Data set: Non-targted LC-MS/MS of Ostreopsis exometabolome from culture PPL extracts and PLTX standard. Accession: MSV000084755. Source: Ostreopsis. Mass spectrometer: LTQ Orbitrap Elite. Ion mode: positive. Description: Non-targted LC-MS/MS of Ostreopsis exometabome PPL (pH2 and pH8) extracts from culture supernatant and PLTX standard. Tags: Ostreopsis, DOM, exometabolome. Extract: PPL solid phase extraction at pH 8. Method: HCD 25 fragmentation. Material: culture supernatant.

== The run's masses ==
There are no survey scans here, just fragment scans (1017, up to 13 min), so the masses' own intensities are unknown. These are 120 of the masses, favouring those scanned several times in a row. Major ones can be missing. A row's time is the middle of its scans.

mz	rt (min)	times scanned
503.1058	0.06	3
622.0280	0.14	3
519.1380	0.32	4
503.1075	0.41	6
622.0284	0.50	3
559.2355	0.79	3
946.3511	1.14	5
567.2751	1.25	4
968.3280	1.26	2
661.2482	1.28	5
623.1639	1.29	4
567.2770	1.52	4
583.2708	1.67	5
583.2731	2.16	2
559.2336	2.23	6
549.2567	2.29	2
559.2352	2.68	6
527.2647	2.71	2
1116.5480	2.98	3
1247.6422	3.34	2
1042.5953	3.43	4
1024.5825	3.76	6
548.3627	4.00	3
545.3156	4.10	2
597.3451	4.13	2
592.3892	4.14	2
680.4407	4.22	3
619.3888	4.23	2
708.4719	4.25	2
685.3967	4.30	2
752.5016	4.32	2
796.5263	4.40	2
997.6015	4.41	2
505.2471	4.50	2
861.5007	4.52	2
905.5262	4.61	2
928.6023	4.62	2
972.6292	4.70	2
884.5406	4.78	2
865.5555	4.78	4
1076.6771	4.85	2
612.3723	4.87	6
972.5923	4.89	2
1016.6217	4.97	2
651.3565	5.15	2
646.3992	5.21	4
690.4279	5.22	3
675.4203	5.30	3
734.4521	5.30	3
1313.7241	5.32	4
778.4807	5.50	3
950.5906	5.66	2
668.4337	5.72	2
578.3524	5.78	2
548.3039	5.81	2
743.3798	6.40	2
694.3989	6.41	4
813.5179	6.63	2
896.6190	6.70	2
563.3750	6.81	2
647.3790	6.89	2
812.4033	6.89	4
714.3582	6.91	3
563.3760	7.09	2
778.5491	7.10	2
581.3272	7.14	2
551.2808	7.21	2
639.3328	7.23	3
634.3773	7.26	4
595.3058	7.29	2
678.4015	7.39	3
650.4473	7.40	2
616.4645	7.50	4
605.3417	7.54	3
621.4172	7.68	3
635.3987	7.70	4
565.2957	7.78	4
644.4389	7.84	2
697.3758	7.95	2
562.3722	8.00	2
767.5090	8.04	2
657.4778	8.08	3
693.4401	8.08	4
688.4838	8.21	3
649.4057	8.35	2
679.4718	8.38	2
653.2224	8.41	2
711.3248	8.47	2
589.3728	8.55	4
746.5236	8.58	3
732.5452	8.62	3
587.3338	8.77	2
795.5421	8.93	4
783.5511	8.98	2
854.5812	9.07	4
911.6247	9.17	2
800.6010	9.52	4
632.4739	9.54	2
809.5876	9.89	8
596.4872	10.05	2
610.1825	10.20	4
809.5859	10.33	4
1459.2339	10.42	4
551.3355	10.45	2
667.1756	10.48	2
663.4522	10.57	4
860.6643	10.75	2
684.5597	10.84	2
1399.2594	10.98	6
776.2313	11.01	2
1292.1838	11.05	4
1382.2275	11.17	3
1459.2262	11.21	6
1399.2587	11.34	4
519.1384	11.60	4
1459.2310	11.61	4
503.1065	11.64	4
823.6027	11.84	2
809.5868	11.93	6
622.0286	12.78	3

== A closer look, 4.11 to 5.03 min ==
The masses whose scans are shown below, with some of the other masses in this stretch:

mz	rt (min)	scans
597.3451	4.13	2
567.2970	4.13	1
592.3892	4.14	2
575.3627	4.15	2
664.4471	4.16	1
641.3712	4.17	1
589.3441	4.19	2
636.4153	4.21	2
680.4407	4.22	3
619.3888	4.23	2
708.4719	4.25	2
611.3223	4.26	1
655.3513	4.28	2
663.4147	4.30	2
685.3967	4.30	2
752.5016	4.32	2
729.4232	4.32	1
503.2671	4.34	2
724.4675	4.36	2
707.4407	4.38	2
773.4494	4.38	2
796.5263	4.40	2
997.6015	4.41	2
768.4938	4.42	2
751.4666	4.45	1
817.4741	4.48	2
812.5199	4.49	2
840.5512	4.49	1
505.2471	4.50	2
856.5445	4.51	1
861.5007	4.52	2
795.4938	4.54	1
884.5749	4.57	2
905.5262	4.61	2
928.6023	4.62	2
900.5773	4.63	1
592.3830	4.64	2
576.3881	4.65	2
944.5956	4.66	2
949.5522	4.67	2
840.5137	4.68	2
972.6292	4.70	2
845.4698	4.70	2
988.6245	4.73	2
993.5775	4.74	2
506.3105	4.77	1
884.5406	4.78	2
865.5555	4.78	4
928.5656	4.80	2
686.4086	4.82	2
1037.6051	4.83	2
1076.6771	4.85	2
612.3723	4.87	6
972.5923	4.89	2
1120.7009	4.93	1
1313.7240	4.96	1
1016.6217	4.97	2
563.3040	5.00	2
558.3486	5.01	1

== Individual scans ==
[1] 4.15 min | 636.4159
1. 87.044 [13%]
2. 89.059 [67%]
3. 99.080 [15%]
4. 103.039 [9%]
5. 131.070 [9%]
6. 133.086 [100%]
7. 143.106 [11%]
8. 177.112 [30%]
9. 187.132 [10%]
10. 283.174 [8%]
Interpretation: C28H62NO14+; most likely C28H58O14 as [M+NH4]+. No structure assigned. (p = 0.97).
Peak assignments:
87.044 C4H7O2+
89.059 C4H9O2+
99.080 C6H11O+
103.039 C4H7O3+
131.070 C6H11O3+
143.106 C8H15O2+
177.112 C8H17O4+
187.132 C10H19O3+
283.174 C12H27O7+

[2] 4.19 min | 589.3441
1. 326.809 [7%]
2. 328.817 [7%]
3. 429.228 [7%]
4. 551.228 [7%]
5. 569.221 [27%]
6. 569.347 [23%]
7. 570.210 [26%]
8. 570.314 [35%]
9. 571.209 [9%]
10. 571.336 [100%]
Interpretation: Composition C26H53O14+; not identified further. A better scan would help confirm this. Some main peaks are unassigned, so the spectrum may be mixed.

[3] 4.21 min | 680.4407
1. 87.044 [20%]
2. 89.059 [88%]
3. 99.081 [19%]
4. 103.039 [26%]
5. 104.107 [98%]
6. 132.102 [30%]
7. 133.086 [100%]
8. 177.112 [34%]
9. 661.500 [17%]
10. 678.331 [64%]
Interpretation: Composition C30H66NO15+; not identified further. A better scan would help confirm this. (p = 0.94).
Peak assignments:
87.044 C4H7O2+
89.059 C4H9O2+
99.081 C6H11O+
103.039 C4H7O3+
177.112 C8H17O4+

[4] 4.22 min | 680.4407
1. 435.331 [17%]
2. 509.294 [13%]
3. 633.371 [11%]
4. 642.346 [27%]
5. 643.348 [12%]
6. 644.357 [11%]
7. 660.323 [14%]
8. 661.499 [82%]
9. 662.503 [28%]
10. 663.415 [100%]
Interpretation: Best ion formula, uncertain: C30H66NO15+. A better scan would help confirm this. Some main peaks are unassigned, so the spectrum may be mixed.

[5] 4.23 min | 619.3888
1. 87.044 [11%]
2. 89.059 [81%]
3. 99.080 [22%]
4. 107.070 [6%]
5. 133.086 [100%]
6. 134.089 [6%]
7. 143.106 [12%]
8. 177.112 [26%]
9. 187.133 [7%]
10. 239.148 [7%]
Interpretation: Best ion formula, uncertain: C28H59O14+. (p = 0.65).
Peak assignments:
87.044 C4H7O2+
89.059 C4H9O2+
99.080 C6H11O+
107.070 C4H11O3+
143.106 C8H15O2+
177.112 C8H17O4+
187.133 C10H19O3+
239.148 C10H23O6+

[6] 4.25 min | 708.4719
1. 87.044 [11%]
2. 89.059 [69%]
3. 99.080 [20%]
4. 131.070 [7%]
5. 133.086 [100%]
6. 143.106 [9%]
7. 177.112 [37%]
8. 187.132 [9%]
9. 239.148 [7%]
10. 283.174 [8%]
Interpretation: C32H70NO15+; most likely C32H66O15 as [M+NH4]+. No structure assigned. (p = 0.86).
Structure candidates for C32H66O15 [M+NH4]+, most likely first:
CCCCOCCOCCOCCOCCOCCOCCOCCOCCOCCOCCOCCOCCOCCOCCO (33%)
something else (67%)
Peak assignments:
87.044 C4H7O2+
89.059 C4H9O2+
99.080 C6H11O+
131.070 C6H11O3+
143.106 C8H15O2+
177.112 C8H17O4+
187.132 C10H19O3+
239.148 C10H23O6+
283.174 C12H27O7+

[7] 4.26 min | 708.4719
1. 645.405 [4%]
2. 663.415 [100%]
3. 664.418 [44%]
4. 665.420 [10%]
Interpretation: C32H70NO15+; most likely C32H66O15 as [M+NH4]+. No structure assigned. A better scan would help confirm this. (p = 0.81).
Structure candidates for C32H66O15 [M+NH4]+, most likely first:
CCCCOCCOCCOCCOCCOCCOCCOCCOCCOCCOCCOCCOCCOCCOCCO (27%)
something else (73%)
Peak assignments:
645.405 C30H61O14+
663.415 C30H63O15+ (C2H7N lost)

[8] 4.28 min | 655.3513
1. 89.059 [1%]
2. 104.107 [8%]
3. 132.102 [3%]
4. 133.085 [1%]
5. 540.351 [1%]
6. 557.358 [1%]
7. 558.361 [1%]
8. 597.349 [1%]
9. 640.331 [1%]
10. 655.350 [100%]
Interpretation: Best ion formula, uncertain: C28H56NaO15+. This ion alone may not settle the call.

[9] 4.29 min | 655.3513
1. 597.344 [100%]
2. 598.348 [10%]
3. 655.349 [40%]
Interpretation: Best ion formula, uncertain: C28H56NaO15+. This ion alone may not settle the call. (p = 0.72)

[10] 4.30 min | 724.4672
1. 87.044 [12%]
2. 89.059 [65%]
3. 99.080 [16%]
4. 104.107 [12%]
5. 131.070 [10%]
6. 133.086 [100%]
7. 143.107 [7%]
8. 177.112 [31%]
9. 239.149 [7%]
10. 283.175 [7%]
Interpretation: C32H70NO16+; most likely C32H66O16 as [M+NH4]+. No structure assigned. (p = 0.78).
Peak assignments:
87.044 C4H7O2+
89.059 C4H9O2+
99.080 C6H11O+
131.070 C6H11O3+
143.107 C8H15O2+
177.112 C8H17O4+
239.149 C10H23O6+
283.175 C12H27O7+

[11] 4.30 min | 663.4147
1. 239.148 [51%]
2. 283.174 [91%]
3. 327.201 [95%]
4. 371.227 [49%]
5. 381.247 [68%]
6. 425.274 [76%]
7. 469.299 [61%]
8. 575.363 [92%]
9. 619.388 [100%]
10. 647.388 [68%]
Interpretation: Best ion formula, uncertain: C30H63O15+. A better scan would help confirm this. (p = 0.83).
Peak assignments:
239.148 C10H23O6+
283.174 C12H27O7+
327.201 C14H31O8+
371.227 C16H35O9+
381.247 C18H37O8+
425.274 C20H41O9+
469.299 C22H45O10+
575.363 C26H55O13+ (C4H8O2 lost)
619.388 C28H59O14+ (C2H4O lost)

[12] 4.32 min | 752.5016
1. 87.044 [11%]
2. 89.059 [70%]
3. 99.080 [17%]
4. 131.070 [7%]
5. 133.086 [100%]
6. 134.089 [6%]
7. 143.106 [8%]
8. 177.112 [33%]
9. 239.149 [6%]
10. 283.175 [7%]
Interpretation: Best ion formula, uncertain: C34H74NO16+. (p = 0.61).
Structure candidates for C34H70O16 [M+NH4]+, most likely first:
CCCCOCCOCCOCCOCCOCCOCCOCCOCCOCCOCCOCCOCCOCCOCCOCCO (5%)
OCCOCCOCCOCCOCCOCCOCCOCCCCCCOCCOCCOCCOCCOCCOCCOCCO (in silico) (5%)
something else (90%)
Peak assignments:
87.044 C4H7O2+
89.059 C4H9O2+
99.080 C6H11O+
131.070 C6H11O3+
143.106 C8H15O2+
177.112 C8H17O4+
239.149 C10H23O6+
283.175 C12H27O7+

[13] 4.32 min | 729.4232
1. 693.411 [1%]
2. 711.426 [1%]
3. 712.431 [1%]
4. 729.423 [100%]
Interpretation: Elutes with scan 10, and the two masses fit one molecule, C32H66O16, as [M+NH4]+ there and [M+Na]+ here. So this ion is probably C32H66NaO16+.

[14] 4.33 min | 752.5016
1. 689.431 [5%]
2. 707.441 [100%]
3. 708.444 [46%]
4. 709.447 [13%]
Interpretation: C34H74NO16+; most likely C34H70O16 as [M+NH4]+. No structure assigned. (p = 0.77). Class: Organooxygen compounds. A better scan would help confirm this.
Peak assignments:
689.431 C32H65O15+
707.441 C32H67O16+ (C2H7N lost)

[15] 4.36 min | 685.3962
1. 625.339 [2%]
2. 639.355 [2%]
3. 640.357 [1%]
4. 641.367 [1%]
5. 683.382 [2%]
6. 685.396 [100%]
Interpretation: C30H62NaO15+; most likely C30H62O15 as [M+Na]+. No structure assigned. This ion alone may not settle the call. (p = 0.90).
Peak assignments:
625.339 C27H54NaO14+ (C3H8O lost)
639.355 C28H56NaO14+ (C2H6O lost)
641.367 C28H58NaO14+ (C2H4O lost)
685.396 C30H62NaO15+ (precursor)

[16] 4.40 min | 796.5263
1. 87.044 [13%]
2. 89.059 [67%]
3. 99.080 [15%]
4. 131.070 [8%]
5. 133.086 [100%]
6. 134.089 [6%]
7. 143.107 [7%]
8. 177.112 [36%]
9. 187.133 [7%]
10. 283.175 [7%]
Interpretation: Best ion formula, uncertain: C36H78NO17+. (p = 0.59).
Peak assignments:
87.044 C4H7O2+
89.059 C4H9O2+
99.080 C6H11O+
131.070 C6H11O3+
143.107 C8H15O2+
177.112 C8H17O4+
187.133 C10H19O3+
283.175 C12H27O7+

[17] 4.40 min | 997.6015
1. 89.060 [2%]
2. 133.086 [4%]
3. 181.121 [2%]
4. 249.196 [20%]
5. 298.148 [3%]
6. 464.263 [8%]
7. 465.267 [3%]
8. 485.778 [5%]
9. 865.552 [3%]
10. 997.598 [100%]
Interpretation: Fragments with one fitting formula: 89.060 C4H9O2+.

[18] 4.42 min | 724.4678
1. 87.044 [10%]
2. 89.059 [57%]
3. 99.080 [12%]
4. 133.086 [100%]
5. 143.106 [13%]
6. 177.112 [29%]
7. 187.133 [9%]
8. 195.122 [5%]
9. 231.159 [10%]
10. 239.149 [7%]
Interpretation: Best ion formula, uncertain: C32H70NO16+. (p = 0.65).
Structure candidates for C32H66O16 [M+NH4]+, most likely first:
OCCOCCOCCOCCOCCOCCOCCOCCCCOCCOCCOCCOCCOCCOCCOCCO (in silico) (16%)
something else (84%)
Peak assignments:
87.044 C4H7O2+
89.059 C4H9O2+
99.080 C6H11O+
143.106 C8H15O2+
177.112 C8H17O4+
187.133 C10H19O3+
195.122 C8H19O5+
231.159 C12H23O4+
239.149 C10H23O6+

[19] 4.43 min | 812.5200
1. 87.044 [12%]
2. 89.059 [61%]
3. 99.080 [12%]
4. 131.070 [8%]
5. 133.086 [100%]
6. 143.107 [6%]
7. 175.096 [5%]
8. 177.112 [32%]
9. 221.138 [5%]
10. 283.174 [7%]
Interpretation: C36H78NO18+; most likely C36H74O18 as [M+NH4]+. No structure assigned. (p = 0.91).
Peak assignments:
87.044 C4H7O2+
89.059 C4H9O2+
99.080 C6H11O+
131.070 C6H11O3+
143.107 C8H15O2+
175.096 C8H15O4+
177.112 C8H17O4+
221.138 C10H21O5+
283.174 C12H27O7+

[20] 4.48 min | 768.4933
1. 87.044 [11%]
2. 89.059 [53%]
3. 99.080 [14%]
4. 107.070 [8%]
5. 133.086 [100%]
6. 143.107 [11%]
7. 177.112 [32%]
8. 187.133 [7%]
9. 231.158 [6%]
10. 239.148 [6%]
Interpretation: C34H74NO17+; most likely C34H70O17 as [M+NH4]+. No structure assigned. (p = 0.91).
Structure candidates for C34H70O17 [M+NH4]+, most likely first:
CCC(CO)(COCCOCCOCCOCCOCCOCCOCCO)COCCOCCOCCOCCOCCOCCOCCO (in silico) (7%)
CCC(COCCOCCOCCOCCO)(COCCOCCOCCOCCOCCO)COCCOCCOCCOCCOCCO (in silico) (4%)
something else (89%)
Peak assignments:
87.044 C4H7O2+
89.059 C4H9O2+
99.080 C6H11O+
107.070 C4H11O3+
143.107 C8H15O2+
177.112 C8H17O4+
187.133 C10H19O3+
231.158 C12H23O4+
239.148 C10H23O6+

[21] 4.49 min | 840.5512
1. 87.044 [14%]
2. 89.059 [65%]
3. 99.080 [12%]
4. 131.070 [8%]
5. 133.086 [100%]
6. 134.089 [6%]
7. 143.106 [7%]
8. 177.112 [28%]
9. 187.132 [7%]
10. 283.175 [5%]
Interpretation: Best ion formula, uncertain: C38H82NO18+. (p = 0.57).
Peak assignments:
87.044 C4H7O2+
89.059 C4H9O2+
99.080 C6H11O+
131.070 C6H11O3+
143.106 C8H15O2+
177.112 C8H17O4+
187.132 C10H19O3+
283.175 C12H27O7+

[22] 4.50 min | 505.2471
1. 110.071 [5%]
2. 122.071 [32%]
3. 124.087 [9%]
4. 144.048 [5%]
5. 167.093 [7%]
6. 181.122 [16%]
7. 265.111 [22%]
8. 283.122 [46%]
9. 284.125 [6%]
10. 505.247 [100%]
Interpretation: Fragments with one fitting formula: 124.087 C6H10N3+, 122.071 C6H8N3+, 110.071 C5H8N3+. Ranked ion formulas (unconfirmed): C25H37N4O5S+ 0.18.

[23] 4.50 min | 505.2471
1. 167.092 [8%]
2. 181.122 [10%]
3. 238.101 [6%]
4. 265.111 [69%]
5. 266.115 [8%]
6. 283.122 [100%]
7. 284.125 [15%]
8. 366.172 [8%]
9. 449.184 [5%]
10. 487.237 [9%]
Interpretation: Ranked ion formulas (unconfirmed): C25H37N4O5S+ 0.17.

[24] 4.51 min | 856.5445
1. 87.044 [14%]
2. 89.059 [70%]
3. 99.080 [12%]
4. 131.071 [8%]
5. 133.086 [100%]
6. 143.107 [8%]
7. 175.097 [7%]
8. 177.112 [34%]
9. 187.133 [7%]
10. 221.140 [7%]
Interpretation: Best ion formula, uncertain: C38H82NO19+. (p = 0.66).
Structure candidates for C38H78O19 [M+NH4]+, most likely first:
CCC(CO)(COCCOCCOCCOCCOCCOCCOCCOCCO)COCCOCCOCCOCCOCCOCCOCCOCCO (in silico) (8%)
OCCOCCOCCOCCOCCOCCOCCOCCOCCCCOCCOCCOCCOCCOCCOCCOCCOCCOCCO (4%)
something else (88%)
Peak assignments:
87.044 C4H7O2+
89.059 C4H9O2+
99.080 C6H11O+
131.071 C6H11O3+
143.107 C8H15O2+
175.097 C8H15O4+
177.112 C8H17O4+
187.133 C10H19O3+

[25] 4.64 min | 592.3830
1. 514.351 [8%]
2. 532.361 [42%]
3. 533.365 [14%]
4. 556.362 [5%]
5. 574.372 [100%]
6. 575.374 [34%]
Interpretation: Best ion formula, uncertain: C33H54NO8+. A better scan would help confirm this. (p = 0.89).
Peak assignments:
514.351 C31H48NO5+ (C2H6O3 lost)
532.361 C31H50NO6+ (C2H4O2 lost)
556.362 C33H50NO6+ (2 H2O lost)
574.372 C33H52NO7+ (H2O lost)

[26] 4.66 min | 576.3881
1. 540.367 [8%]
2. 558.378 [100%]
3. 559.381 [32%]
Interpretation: Best ion formula, uncertain: C33H54NO7+. (p = 0.88).
Peak assignments:
540.367 C33H50NO5+ (2 H2O lost)
558.378 C33H52NO6+ (H2O lost)

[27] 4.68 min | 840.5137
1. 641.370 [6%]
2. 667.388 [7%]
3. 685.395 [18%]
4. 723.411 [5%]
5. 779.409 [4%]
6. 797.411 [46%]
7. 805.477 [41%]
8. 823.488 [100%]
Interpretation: Mass differences fit NH3 to 823.488, H2O + NH3 to 805.477.

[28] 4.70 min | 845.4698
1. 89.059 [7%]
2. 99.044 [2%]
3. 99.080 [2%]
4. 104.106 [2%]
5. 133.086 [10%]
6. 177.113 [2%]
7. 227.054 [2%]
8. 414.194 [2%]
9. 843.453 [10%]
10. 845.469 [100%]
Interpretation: Fragments with one fitting formula: 104.106 C5H14NO+, 99.044 C5H7O2+, 89.059 C4H9O2+. Often a marker: 104.106 (choline), 89.059 (polyethylene glycol unit); isomers are possible.

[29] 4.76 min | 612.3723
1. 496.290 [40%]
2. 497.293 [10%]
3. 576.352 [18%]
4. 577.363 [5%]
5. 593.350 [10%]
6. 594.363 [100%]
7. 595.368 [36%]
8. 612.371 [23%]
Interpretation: Mass differences fit H2O to 594.363, 2 H2O to 576.352. Ranked ion formulas (unconfirmed): C32H54NO10+ 0.87. If right, neutral C32H53NO10, [M+H]+. If C32H54NO10+: assigned product ions: 594.363 C32H52NO9+, 576.352 C32H50NO8+, 496.290 C26H42NO8+.

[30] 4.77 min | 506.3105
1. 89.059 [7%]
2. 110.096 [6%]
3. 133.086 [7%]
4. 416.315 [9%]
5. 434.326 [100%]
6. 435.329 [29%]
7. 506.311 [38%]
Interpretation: Fragments with one fitting formula: 110.096 C7H12N+, 89.059 C4H9O2+.

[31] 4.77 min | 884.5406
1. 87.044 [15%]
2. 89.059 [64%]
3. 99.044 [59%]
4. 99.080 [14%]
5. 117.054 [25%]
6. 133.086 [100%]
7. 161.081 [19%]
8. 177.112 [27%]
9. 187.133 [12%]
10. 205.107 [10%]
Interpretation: Fragments with one fitting formula: 117.054 C5H9O3+, 89.059 C4H9O2+, 87.044 C4H7O2+. Often a marker: 89.059 (polyethylene glycol unit); isomers are possible.

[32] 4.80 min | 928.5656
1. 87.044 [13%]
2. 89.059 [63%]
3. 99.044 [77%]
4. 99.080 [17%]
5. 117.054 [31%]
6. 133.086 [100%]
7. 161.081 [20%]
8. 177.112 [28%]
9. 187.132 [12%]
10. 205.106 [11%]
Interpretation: Fragments with one fitting formula: 117.054 C5H9O3+, 89.059 C4H9O2+, 87.044 C4H7O2+. Often a marker: 89.059 (polyethylene glycol unit); isomers are possible.

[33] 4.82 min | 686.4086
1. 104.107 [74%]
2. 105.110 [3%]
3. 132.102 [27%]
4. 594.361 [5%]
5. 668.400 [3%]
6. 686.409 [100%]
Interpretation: Ranked ion formulas (unconfirmed): C35H60NO12+ 0.56; C33H61NNaO12+ 0.19. If C35H60NO12+: fragment formulas: 668.400 C35H58NO11+, 594.361 C32H52NO9+, 132.102 C6H14NO2+, 104.107 C5H14NO+.

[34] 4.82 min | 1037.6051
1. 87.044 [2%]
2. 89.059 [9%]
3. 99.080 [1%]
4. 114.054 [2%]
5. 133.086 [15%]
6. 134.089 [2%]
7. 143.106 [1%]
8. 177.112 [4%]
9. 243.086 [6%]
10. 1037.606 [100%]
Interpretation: Fragments with one fitting formula: 143.106 C8H15O2+, 114.054 C5H8NO2+, 89.059 C4H9O2+, 87.044 C4H7O2+. Often a marker: 89.059 (polyethylene glycol unit); isomers are possible.

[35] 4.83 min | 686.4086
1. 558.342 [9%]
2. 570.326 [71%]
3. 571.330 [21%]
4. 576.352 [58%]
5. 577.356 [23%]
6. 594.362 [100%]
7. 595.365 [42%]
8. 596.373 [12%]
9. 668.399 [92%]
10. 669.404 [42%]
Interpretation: Mass differences fit H2O to 668.399. Ranked ion formulas (unconfirmed): C33H61NNaO12+ 0.60. If right, neutral C33H61NO12, [M+Na]+. If C33H61NNaO12+: fragment formulas: 668.399 C33H59NNaO11+, 596.373 C30H55NNaO9+, 570.326 C27H49NNaO10+.

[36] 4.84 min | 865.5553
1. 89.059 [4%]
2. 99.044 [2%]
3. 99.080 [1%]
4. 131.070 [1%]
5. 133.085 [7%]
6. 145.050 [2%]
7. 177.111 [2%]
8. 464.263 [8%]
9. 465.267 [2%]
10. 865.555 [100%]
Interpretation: Fragments with one fitting formula: 131.070 C6H11O3+, 99.080 C6H11O+, 99.044 C5H7O2+, 89.059 C4H9O2+. Often a marker: 89.059 (polyethylene glycol unit); isomers are possible.

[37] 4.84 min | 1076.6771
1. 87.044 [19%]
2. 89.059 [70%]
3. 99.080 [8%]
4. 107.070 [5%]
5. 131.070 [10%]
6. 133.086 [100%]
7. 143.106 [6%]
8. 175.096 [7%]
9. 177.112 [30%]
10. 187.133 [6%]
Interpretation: Best ion formula, uncertain: C48H102NO24+. (p = 0.68). Class: Organooxygen compounds.
Structure candidates for C48H98O24 [M+NH4]+, most likely first:
OCCOCCOCCOCCOCCOCCOCCOCCOCCOCCOCCOCCCCOCCOCCOCCOCCOCCOCCOCCOCCOCCOCCOCCO (15%)
CCC(COCCOCCOCCOCCOCCOCCOCCO)(COCCOCCOCCOCCOCCOCCOCCO)COCCOCCOCCOCCOCCOCCOCCO (in silico) (6%)
something else (79%)
Peak assignments:
87.044 C4H7O2+
89.059 C4H9O2+
99.080 C6H11O+
107.070 C4H11O3+
131.070 C6H11O3+
143.106 C8H15O2+
175.096 C8H15O4+
177.112 C8H17O4+
187.133 C10H19O3+

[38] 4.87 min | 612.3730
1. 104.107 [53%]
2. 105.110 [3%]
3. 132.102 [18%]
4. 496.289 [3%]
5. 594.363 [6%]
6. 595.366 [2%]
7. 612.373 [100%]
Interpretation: Mass differences fit H2O to 594.363. Ranked ion formulas (unconfirmed): C32H54NO10+ 0.82; C30H55NNaO10+ 0.09. If C32H54NO10+: assigned product ions: 594.363 C32H52NO9+, 496.289 C26H42NO8+, 132.102 C6H14NO2+, 104.107 C5H14NO+.

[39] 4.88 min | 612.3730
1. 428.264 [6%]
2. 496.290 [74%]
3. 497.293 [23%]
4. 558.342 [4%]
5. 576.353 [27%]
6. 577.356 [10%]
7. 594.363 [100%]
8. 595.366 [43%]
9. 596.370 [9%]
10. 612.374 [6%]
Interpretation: Mass differences fit H2O to 594.363, 2 H2O to 576.353.

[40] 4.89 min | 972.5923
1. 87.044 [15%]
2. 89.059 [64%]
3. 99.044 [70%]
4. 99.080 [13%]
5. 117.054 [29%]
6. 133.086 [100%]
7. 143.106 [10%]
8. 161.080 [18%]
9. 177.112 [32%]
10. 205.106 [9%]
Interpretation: Fragments with one fitting formula: 117.054 C5H9O3+, 89.059 C4H9O2+, 87.044 C4H7O2+. Often a marker: 89.059 (polyethylene glycol unit); isomers are possible.

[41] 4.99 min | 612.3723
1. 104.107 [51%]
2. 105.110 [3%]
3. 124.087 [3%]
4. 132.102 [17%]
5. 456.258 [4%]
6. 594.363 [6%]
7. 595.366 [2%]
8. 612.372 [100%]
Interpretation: Mass differences fit H2O to 594.363. Fragments with one fitting formula: 124.087 C6H10N3+, 104.107 C5H14NO+. Often a marker: 104.107 (choline); isomers are possible. Ranked ion formulas (unconfirmed): C31H51N5NaO6+ 0.13.

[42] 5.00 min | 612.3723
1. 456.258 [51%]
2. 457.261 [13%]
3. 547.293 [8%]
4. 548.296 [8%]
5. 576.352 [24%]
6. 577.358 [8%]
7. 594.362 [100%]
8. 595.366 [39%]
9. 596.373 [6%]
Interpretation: Mass differences fit H2O to 594.362, 2 H2O to 576.352.

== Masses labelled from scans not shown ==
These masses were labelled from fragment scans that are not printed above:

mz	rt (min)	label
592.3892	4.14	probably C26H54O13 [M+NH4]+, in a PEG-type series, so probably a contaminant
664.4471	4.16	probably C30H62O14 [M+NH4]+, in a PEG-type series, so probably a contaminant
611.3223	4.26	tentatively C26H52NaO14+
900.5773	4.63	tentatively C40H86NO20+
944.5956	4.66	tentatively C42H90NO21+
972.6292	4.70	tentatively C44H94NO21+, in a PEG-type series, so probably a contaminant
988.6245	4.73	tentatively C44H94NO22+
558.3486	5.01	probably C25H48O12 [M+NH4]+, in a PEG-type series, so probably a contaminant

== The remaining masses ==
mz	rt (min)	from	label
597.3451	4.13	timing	probably [M+Na]+ of the molecule that gives 592.3892 (C26H54O13), in a PEG-type series, so probably a contaminant
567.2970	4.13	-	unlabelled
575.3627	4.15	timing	probably [M+H]+ of the molecule that gives 592.3892 (C26H54O13), in a PEG-type series, so probably a contaminant
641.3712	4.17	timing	probably [M+Na]+ of the molecule that gives 636.4153 (C28H58O14), in a PEG-type series, so probably a contaminant
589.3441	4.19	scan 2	probably C26H53O14+ (the spectrum may be mixed)
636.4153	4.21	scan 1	probably C28H58O14 [M+NH4]+, in a PEG-type series, so probably a contaminant
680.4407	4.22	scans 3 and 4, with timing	probably [M+NH4]+ of the molecule that gives 685.3967 (C30H62O15), in a PEG-type series, so probably a contaminant
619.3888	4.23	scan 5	tentatively C28H59O14+, in a PEG-type series, so probably a contaminant
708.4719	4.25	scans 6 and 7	probably C32H66O15 [M+NH4]+, in a PEG-type series, so probably a contaminant
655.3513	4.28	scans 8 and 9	tentatively C28H56NaO15+
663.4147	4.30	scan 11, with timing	probably [M+H]+ of the molecule that gives 685.3967 (C30H62O15), in a PEG-type series, so probably a contaminant
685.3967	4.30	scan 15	probably C30H62O15 [M+Na]+, in a PEG-type series, so probably a contaminant
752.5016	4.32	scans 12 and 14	probably C34H70O16 [M+NH4]+, in a PEG-type series, so probably a contaminant
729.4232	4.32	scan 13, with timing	probably [M+Na]+ of the molecule that gives 724.4675 (C32H66O16), in a PEG-type series, so probably a contaminant
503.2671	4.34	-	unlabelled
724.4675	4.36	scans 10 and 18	probably C32H66O16 [M+NH4]+, in a PEG-type series, so probably a contaminant
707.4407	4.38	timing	probably [M+H]+ of the molecule that gives 724.4675 (C32H66O16), in a PEG-type series, so probably a contaminant
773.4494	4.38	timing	probably [M+Na]+ of the molecule that gives 768.4938 (C34H70O17), in a PEG-type series, so probably a contaminant
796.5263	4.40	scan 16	tentatively C36H78NO17+, in a PEG-type series, so probably a contaminant
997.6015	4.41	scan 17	unlabelled
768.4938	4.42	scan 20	probably C34H70O17 [M+NH4]+, in a PEG-type series, so probably a contaminant
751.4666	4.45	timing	probably [M+H]+ of the molecule that gives 768.4938 (C34H70O17), in a PEG-type series, so probably a contaminant
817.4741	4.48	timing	probably [M+Na]+ of the molecule that gives 812.5199 (C36H74O18), in a PEG-type series, so probably a contaminant
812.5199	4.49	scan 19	probably C36H74O18 [M+NH4]+, in a PEG-type series, so probably a contaminant
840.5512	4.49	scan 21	tentatively C38H82NO18+, in a PEG-type series, so probably a contaminant
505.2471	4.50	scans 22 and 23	unlabelled
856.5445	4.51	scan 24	tentatively C38H82NO19+, in a PEG-type series, so probably a contaminant
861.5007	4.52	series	likely an ethoxylated polymer, in a series 44.026 Da apart in neutral mass
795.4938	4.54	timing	probably [M+H]+ of the molecule that gives 812.5199 (C36H74O18), in a PEG-type series, so probably a contaminant
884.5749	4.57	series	likely an ethoxylated polymer, in a series 44.026 Da apart in neutral mass
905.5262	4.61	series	likely an ethoxylated polymer, in a series 44.026 Da apart in neutral mass
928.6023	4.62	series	likely an ethoxylated polymer, in a series 44.026 Da apart in neutral mass
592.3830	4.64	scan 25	tentatively C33H54NO8+
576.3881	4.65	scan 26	tentatively C33H54NO7+
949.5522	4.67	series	likely an ethoxylated polymer, in a series 44.026 Da apart in neutral mass
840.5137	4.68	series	likely an ethoxylated polymer, in a series 44.026 Da apart in neutral mass
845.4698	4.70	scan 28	unlabelled
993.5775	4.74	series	likely an ethoxylated polymer, in a series 44.026 Da apart in neutral mass
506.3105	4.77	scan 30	unlabelled
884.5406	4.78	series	likely an ethoxylated polymer, in a series 44.026 Da apart in neutral mass
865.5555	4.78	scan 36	unlabelled
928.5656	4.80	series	likely an ethoxylated polymer, in a series 44.026 Da apart in neutral mass
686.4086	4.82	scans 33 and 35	unlabelled
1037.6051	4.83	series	likely an ethoxylated polymer, in a series 44.026 Da apart in neutral mass
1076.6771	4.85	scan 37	tentatively C48H102NO24+
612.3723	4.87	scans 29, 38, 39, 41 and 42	unlabelled
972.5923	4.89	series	likely an ethoxylated polymer, in a series 44.026 Da apart in neutral mass
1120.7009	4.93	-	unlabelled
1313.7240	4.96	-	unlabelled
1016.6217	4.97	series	likely an ethoxylated polymer, in a series 44.026 Da apart in neutral mass
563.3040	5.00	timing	probably [M+Na]+ of the molecule that gives 558.3486 (C25H48O12), in a PEG-type series, so probably a contaminant

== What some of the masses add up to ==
- At 4.14 min, 3 masses probably come from one molecule, C26H54O13, in a PEG-type series, so probably a contaminant: 592.3892 [M+NH4]+, 575.3627 [M+H]+ and 597.3451 [M+Na]+.
- At 4.21 min, 2 masses probably come from one molecule, C28H58O14, in a PEG-type series, so probably a contaminant: 636.4153 [M+NH4]+ and 641.3712 [M+Na]+.
- At 4.30 min, 3 masses probably come from one molecule, C30H62O15, in a PEG-type series, so probably a contaminant: 685.3967 [M+Na]+, 663.4147 [M+H]+ and 680.4407 [M+NH4]+.
- At 4.36 min, 3 masses probably come from one molecule, C32H66O16, in a PEG-type series, so probably a contaminant: 724.4675 [M+NH4]+, 707.4407 [M+H]+ and 729.4232 [M+Na]+.
- At 4.42 min, 3 masses probably come from one molecule, C34H70O17, in a PEG-type series, so probably a contaminant: 768.4938 [M+NH4]+, 751.4666 [M+H]+ and 773.4494 [M+Na]+.
- At 4.49 min, 3 masses probably come from one molecule, C36H74O18, in a PEG-type series, so probably a contaminant: 812.5199 [M+NH4]+, 795.4938 [M+H]+ and 817.4741 [M+Na]+.
- At 5.01 min, 2 masses probably come from one molecule, C25H48O12, in a PEG-type series, so probably a contaminant: 558.3486 [M+NH4]+ and 563.3040 [M+Na]+.